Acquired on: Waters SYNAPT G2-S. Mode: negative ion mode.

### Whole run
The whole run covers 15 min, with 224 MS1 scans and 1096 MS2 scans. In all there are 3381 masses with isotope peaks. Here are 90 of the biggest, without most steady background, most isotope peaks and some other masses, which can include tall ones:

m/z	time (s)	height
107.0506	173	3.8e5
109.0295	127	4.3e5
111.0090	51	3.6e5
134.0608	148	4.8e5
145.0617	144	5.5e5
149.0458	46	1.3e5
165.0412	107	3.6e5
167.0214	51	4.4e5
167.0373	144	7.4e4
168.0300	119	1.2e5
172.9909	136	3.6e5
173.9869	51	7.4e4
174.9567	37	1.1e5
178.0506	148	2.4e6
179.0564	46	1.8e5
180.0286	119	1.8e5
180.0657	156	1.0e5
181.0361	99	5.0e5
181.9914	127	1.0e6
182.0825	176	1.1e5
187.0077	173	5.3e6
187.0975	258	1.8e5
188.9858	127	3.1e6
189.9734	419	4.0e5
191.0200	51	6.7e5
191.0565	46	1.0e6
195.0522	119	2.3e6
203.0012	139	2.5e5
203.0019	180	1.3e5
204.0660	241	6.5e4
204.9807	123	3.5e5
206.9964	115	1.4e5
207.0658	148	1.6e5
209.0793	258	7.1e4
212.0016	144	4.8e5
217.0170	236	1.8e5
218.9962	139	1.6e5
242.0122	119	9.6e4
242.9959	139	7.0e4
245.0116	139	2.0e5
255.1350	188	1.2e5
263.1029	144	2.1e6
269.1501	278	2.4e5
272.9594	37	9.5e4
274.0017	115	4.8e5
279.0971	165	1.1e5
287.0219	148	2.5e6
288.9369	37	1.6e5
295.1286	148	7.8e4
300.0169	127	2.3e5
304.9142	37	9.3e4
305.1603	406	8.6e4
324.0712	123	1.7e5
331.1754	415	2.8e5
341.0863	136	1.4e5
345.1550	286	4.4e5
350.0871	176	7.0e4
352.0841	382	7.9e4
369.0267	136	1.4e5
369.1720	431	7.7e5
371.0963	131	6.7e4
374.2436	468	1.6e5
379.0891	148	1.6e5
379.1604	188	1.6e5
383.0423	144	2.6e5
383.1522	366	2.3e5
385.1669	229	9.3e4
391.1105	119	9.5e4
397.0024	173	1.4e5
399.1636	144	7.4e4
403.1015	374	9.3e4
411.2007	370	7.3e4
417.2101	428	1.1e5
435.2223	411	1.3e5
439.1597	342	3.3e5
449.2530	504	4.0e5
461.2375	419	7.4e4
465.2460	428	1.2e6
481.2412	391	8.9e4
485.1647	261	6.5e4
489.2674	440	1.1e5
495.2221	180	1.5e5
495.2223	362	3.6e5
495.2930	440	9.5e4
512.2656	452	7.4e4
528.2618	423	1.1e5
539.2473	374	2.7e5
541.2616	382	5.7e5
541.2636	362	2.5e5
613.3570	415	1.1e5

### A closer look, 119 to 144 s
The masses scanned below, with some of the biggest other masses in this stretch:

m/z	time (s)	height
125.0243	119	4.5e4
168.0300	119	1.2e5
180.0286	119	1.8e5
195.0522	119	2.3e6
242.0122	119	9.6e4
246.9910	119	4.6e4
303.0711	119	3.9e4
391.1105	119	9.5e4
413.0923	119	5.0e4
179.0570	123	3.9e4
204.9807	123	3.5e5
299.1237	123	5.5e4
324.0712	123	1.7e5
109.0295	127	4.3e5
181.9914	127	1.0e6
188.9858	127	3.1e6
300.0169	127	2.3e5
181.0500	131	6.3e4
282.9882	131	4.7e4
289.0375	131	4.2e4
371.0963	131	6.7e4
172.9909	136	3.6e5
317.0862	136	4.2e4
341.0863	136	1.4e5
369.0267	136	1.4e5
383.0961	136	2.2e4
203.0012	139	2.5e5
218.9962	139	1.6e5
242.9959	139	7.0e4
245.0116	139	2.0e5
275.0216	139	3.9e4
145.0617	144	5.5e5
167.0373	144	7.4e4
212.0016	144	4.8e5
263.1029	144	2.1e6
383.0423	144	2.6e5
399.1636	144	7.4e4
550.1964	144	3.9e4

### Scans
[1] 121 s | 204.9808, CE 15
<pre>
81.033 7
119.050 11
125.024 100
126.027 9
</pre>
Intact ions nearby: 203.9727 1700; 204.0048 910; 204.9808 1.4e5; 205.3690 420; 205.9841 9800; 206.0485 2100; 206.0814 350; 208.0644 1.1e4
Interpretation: C6H5O6S-; most likely C6H6O6S as [M-H]-. No structure assigned. Likely class: Organic sulfuric acids and derivatives. A better scan would help confirm this.
Candidates for C6H6O6S [M-H]-, with the chance of each:
Pyrogallol-2-O-sulfate, O=S(=O)(O)Oc1c(O)cccc1O (0.06)
4-hydroxycatechol sulfate, O=S(=O)(O)Oc1cc(O)ccc1O (0.06)
Pyrogallol-1-O-sulphate, O=S(=O)(O)Oc1cccc(O)c1O (0.04)
(3,4-dihydroxyphenyl) hydrogen sulfate, O=S(=O)(O)Oc1ccc(O)c(O)c1 (in silico) (0.03)
not listed (0.81)
Peak assignments:
81.033 = C5H5O-
125.024 = C6H5O3-

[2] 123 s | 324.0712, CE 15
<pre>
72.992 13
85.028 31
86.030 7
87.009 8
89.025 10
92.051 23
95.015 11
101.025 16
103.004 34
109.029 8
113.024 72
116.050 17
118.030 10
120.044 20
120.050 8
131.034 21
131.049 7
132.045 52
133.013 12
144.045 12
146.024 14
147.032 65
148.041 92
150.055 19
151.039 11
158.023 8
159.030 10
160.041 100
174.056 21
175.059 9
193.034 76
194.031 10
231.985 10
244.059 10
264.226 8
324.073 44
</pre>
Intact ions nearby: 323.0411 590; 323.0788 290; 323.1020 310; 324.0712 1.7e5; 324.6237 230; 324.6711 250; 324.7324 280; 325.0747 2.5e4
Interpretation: C14H14NO8-; most likely C14H15NO8 as [M-H]-. No structure assigned. A better scan would help confirm this.
Peak assignments:
72.992 = C2HO3-
87.009 = C3H3O3-
89.025 = C3H5O3-
92.051 = C6H6N-
95.015 = C5H3O2-
101.025 = C4H5O3-
103.004 = C3H3O4-
109.029 = C6H5O2-
113.024 = C5H5O3-
116.050 = C8H6N-
118.030 = C7H4NO-
131.034 = C5H7O4-
132.045 = C8H6NO-
133.013 = C4H5O5-
144.045 = C9H6NO-
148.041 = C8H6NO2-
151.039 = C8H7O3-
159.030 = C6H7O5-
160.041 = C9H6NO2-
174.056 = C10H8NO2-
193.034 = C6H9O7-
194.031 = C5H8NO7-
324.073 = precursor

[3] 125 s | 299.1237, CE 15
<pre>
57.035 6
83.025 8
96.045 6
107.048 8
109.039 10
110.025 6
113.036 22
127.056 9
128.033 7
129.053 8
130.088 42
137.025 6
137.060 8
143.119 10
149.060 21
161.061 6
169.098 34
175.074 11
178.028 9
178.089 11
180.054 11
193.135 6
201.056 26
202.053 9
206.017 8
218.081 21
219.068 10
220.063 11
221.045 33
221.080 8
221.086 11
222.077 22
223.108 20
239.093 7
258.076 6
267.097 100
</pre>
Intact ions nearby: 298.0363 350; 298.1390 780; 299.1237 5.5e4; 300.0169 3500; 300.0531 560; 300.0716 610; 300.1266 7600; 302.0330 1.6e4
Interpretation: C13H19N2O6-; most likely C13H20N2O6 as [M-H]-. No structure assigned. Likely class: Carboxylic acids and derivatives. A better scan would help confirm this.
Peak assignments:
57.035 = C3H5O-
83.025 = C3H3N2O-
96.045 = C5H6NO-
110.025 = C5H4NO2-
113.036 = C4H5N2O2-
127.056 = C10H7-
130.088 = C6H12NO2-
137.025 = C7H5O3-
137.060 = C8H9O2-
143.119 = C7H15N2O-
149.060 = C9H9O2-
161.061 = C10H9O2-
169.098 = C8H13N2O2-
175.074 = C6H11N2O4-
193.135 = C11H17N2O-
201.056 = C12H9O3-
218.081 = C12H12NO3-
219.068 = C12H11O4-
220.063 = C11H10NO4-
221.045 = C11H9O5-
221.080 = C12H13O4-
222.077 = C11H12NO4-
223.108 = C11H15N2O3-
239.093 = C12H15O5-
267.097 = C12H15N2O5-

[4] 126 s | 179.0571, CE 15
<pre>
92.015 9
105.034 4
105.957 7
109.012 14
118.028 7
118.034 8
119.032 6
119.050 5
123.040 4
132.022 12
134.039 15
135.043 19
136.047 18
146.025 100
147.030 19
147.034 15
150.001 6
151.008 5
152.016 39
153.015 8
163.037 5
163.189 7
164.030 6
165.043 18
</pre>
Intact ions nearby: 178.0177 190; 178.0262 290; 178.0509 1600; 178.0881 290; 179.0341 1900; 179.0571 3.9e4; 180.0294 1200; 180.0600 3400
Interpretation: Ion formula probably C7H7N4O2-.
Peak assignments:
165.043 = C6H5N4O2-

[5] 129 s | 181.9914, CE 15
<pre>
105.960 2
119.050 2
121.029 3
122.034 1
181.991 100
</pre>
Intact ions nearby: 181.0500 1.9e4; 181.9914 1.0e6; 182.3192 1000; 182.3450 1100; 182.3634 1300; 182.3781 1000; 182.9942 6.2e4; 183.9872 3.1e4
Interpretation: The ion is C7H4NO3S-.

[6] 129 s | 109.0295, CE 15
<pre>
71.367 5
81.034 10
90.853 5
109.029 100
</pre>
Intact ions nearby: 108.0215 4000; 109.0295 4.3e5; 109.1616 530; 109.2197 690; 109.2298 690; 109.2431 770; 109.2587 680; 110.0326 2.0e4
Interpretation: The ion is C6H5O2-. A better scan would help confirm this.

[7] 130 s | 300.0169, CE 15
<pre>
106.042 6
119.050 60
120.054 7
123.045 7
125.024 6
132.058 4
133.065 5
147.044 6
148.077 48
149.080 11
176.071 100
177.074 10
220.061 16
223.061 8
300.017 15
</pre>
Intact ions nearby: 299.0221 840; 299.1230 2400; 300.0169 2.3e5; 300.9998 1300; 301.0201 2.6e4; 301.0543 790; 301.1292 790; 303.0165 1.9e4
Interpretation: C11H10NO7S-; most likely C11H11NO7S as [M-H]-. No structure assigned. A better scan would help confirm this.
Candidates for C11H11NO7S [M-H]-, with the chance of each:
2-[[(E)-3-(3-sulfooxyphenyl)prop-2-enoyl]amino]acetic acid, O=C(O)CNC(=O)C=Cc1cccc(OS(=O)(=O)O)c1 (0.18)
C=C(C(=O)NCC(=O)O)c1ccc(OS(=O)(=O)O)cc1 (in silico) (0.03)
not listed (0.79)
Peak assignments:
119.050 = C8H7O-
123.045 = C7H7O2-
125.024 = C6H5O3-
133.065 = C9H9O-
147.044 = C9H7O2-
148.077 = C9H10NO-
176.071 = C10H10NO2-
220.061 = C11H10NO4-
300.017 = precursor

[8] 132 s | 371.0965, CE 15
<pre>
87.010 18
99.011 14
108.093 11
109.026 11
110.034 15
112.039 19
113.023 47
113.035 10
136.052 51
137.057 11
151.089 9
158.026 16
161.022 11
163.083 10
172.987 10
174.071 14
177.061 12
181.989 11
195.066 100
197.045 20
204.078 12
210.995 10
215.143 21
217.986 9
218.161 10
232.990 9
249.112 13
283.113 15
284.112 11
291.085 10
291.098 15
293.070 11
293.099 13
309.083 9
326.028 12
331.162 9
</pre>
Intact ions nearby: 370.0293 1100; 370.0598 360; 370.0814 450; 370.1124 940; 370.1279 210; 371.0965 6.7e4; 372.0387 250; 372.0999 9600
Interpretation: C16H19O10-; most likely C16H20O10 as [M-H]-. No structure assigned. A better scan would help confirm this.
Peak assignments:
87.010 = C3H3O3-
113.023 = C5H5O3-
195.066 = C10H11O4-
197.045 = C9H9O5-
249.112 = C14H17O4-
291.085 = C15H15O6-

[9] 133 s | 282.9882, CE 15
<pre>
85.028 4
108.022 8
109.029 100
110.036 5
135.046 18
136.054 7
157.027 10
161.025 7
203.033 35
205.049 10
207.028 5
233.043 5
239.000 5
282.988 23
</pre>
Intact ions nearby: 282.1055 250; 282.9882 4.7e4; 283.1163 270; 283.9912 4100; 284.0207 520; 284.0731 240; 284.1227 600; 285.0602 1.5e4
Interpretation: C9H8NaO7S-; most likely C9H10O7S as [M+Na-2H]-. No structure assigned. This ion alone may not settle the call.
Peak assignments:
109.029 = C6H5O2-
135.046 = C8H7O2-
157.027 = C8H6NaO2-
203.033 = C9H8NaO4-
207.028 = C8H8NaO5-
239.000 = C8H8NaO5S-
282.988 = precursor

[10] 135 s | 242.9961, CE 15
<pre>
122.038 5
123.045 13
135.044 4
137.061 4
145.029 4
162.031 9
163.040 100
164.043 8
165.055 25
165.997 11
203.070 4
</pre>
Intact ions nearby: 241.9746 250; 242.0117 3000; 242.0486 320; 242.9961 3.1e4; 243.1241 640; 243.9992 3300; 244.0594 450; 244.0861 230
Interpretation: C9H7O6S-; most likely C9H8O6S as [M-H]-. No structure assigned.
Peak assignments:
123.045 = C7H7O2-
145.029 = C9H5O2-
163.040 = C9H7O3-

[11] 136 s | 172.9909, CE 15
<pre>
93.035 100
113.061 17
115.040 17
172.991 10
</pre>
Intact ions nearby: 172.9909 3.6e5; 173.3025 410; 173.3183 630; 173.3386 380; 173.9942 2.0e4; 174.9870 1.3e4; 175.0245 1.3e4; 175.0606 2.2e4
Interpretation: C6H5O4S-; most likely C6H6O4S as [M-H]-. No structure assigned. Likely class: Organic sulfuric acids and derivatives. A better scan would help confirm this.
Peak assignments:
93.035 = C6H5O-
172.991 = precursor

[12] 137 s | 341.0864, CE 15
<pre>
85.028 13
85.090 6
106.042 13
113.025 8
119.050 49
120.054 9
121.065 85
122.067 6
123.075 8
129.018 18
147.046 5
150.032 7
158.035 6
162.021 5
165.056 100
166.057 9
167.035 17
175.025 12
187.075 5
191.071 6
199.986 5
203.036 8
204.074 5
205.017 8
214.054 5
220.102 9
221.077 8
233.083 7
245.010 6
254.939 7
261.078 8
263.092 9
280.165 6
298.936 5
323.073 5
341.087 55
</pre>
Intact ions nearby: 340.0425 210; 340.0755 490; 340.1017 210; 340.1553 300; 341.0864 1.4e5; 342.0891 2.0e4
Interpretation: Ion formula probably C15H17O9-.
Candidates for C15H18O9 [M-H]-, with the chance of each:
O=C(CCc1cccc(O)c1)OC1OC(C(=O)O)C(O)C(O)C1O (0.06)
O=C(O)CCc1ccc(OC2OC(C(=O)O)C(O)C(O)C2O)cc1 (0.06)
O=C(O)CCc1cccc(OC2OC(C(=O)O)C(O)C(O)C2O)c1 (0.05)
not listed (0.83)
Peak assignments:
85.028 = C4H5O2-
113.025 = C5H5O3-
119.050 = C8H7O-
121.065 = C8H9O-
147.046 = C9H7O2-
165.056 = C9H9O3-
167.035 = C8H7O4-
175.025 = C6H7O6-
187.075 = C12H11O2-
191.071 = C11H11O3-
203.036 = C11H7O4-
233.083 = C13H13O4-
261.078 = C14H13O5-
263.092 = C14H15O5-
341.087 = precursor

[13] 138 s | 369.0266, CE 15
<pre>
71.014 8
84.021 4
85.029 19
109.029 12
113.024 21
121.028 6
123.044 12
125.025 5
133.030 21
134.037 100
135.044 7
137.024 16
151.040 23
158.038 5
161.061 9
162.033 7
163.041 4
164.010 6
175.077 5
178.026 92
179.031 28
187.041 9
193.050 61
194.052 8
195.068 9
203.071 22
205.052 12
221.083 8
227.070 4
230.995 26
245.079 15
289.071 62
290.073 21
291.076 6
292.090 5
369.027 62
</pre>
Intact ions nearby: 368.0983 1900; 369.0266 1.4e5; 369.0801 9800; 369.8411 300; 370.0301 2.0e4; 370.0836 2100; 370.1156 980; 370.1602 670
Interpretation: Precursor loses SO3 to 289.071.

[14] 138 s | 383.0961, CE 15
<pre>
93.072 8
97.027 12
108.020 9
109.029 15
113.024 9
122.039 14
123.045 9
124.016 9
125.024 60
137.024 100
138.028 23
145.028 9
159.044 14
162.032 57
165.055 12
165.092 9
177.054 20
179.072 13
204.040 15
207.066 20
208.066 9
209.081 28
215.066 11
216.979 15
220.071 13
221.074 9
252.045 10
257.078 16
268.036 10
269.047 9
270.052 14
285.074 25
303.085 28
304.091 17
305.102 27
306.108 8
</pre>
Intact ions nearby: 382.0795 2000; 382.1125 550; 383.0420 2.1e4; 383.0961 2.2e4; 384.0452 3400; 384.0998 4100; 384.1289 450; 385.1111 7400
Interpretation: Formula candidates: C11H20N4O9P- 0.18. The spectrum may be mixed.

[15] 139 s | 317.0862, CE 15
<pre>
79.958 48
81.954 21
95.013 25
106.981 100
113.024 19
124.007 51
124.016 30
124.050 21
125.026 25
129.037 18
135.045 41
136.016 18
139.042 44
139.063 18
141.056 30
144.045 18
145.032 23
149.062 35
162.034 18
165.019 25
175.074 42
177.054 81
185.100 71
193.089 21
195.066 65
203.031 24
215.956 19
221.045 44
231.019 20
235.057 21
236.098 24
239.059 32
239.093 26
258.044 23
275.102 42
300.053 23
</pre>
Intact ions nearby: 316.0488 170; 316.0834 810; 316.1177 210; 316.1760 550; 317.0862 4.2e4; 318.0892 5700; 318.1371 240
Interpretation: Precursor loses C6H8O6 to 141.056.

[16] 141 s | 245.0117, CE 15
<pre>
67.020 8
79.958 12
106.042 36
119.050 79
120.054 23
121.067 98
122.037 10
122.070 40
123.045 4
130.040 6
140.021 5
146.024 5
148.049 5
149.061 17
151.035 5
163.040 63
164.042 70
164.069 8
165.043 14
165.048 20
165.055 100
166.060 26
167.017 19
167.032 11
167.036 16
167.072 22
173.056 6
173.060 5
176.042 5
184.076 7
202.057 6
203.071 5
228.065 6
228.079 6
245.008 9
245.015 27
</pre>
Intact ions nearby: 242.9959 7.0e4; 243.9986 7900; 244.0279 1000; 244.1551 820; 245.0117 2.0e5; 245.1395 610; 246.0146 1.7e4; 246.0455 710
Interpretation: [M-H]- of C9H10O6S; a weak lead is 3-(3-Hydroxyphenyl)propionic acid sulfate, O=C(O)CCc1cccc(OS(=O)(=O)O)c1 or something close to it. A better scan would help confirm this.
Candidates for C9H10O6S [M-H]-, with the chance of each:
3-(3-Hydroxyphenyl)propionic acid sulfate, O=C(O)CCc1cccc(OS(=O)(=O)O)c1 (0.25)
3-[4-(sulfooxy)phenyl]propanoic acid, O=C(O)CCc1ccc(OS(=O)(=O)O)cc1 (0.03)
not listed (0.72)
Peak assignments:
67.020 = C4H3O-
119.050 = C8H7O-
121.067 = C8H9O-
123.045 = C7H7O2-
149.061 = C9H9O2-
163.040 = C9H7O3-
165.055 = C9H9O3-
167.017 = C8H7O2S-
167.036 = C8H7O4-
245.015 = precursor

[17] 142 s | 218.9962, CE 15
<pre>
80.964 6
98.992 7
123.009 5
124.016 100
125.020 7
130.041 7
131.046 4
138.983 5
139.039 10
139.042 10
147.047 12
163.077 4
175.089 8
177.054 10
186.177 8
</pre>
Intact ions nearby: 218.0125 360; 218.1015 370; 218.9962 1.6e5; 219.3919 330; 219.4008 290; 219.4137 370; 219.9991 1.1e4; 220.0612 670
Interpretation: Elutes with scan 11, and the two masses fit one molecule, C6H6O4S, as [M-H]- there and [M+HCOO]- here. So this ion is probably C7H7O6S-.
Candidates for C7H8O6S [M-H]-, with the chance of each:
Methylpyrogallol sulfate 2, COc1cccc(OS(=O)(=O)O)c1O (0.12)
2-methylpyrogallol sulfate, COc1c(O)cccc1OS(=O)(=O)O (0.08)
Methylpyrogallol sulfate 1, COc1cccc(O)c1OS(=O)(=O)O (0.05)
not listed (0.75)
Peak assignments:
98.992 = C4H3OS-

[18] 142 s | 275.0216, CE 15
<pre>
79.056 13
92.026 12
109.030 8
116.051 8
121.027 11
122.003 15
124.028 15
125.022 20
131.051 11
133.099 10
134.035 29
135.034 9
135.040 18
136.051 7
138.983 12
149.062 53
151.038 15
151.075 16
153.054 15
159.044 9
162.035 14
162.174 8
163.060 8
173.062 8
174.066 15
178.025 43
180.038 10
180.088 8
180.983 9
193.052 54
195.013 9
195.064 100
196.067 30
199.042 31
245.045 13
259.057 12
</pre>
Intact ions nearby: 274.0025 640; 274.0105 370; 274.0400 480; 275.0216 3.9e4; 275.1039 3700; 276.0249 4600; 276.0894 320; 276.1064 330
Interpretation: Ion formula probably C10H11O7S-. A better scan would help confirm this. Some main peaks are unassigned, so the spectrum may be mixed.

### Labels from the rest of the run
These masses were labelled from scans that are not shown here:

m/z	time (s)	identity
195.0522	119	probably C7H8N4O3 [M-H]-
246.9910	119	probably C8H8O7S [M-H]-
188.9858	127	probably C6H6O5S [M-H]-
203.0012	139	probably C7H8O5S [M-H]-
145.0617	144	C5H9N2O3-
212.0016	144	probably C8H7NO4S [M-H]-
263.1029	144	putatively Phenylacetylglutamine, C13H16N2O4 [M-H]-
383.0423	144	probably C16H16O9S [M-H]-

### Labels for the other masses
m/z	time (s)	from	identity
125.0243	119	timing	probably an in-source fragment of the molecule that gives 204.9807 (C6H6O6S)
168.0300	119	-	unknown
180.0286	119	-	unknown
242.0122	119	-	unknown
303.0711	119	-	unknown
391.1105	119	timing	probably [2M-H]- of the molecule that gives 195.0522 (C7H8N4O3)
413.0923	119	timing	probably [2M+Na-2H]- of the molecule that gives 195.0522 (C7H8N4O3)
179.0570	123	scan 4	tentatively C7H7N4O2-
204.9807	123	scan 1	probably C6H6O6S [M-H]-
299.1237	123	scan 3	probably C13H20N2O6 [M-H]-
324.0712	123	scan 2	probably C14H15NO8 [M-H]-
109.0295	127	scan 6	probably C6H5O2-
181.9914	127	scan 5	probably C7H4NO3S-
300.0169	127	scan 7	probably C11H11NO7S [M-H]-
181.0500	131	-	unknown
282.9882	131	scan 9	probably C9H10O7S [M+Na-2H]-
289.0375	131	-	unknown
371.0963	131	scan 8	probably C16H20O10 [M-H]-
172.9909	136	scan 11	probably C6H6O4S [M-H]-
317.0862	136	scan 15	unknown
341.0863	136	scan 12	tentatively C15H17O9-
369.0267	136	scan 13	unknown
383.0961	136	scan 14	unknown
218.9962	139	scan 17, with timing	probably [M+HCOO]- of the molecule that gives 172.9909 (C6H6O4S)
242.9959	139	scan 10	probably C9H8O6S [M-H]-
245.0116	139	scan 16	tentatively 3-(3-Hydroxyphenyl)propionic acid sulfate or an isomer, C9H10O6S [M-H]-
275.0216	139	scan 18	tentatively C10H11O7S- (the spectrum may be mixed)
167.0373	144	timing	probably an in-source fragment of the molecule that gives 245.0116 (tentatively 3-(3-Hydroxyphenyl)propionic acid sulfate or an isomer)
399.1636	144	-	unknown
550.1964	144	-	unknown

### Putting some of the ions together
- At 119 s, 3 masses probably come from one molecule, C7H8N4O3: 195.0522 [M-H]-, 391.1105 [2M-H]- and 413.0923 [2M+Na-2H]-.
- At 123 s, 2 masses probably come from one molecule, C6H6O6S: 204.9807 [M-H]- and 125.0243 fragment.
- At 136 s, 2 masses probably come from one molecule, C6H6O4S: 172.9909 [M-H]- and 218.9962 [M+HCOO]-.
- At 139 s, 2 masses probably come from one molecule, tentatively 3-(3-Hydroxyphenyl)propionic acid sulfate or an isomer (C9H10O6S): 245.0116 [M-H]- and 167.0373 fragment.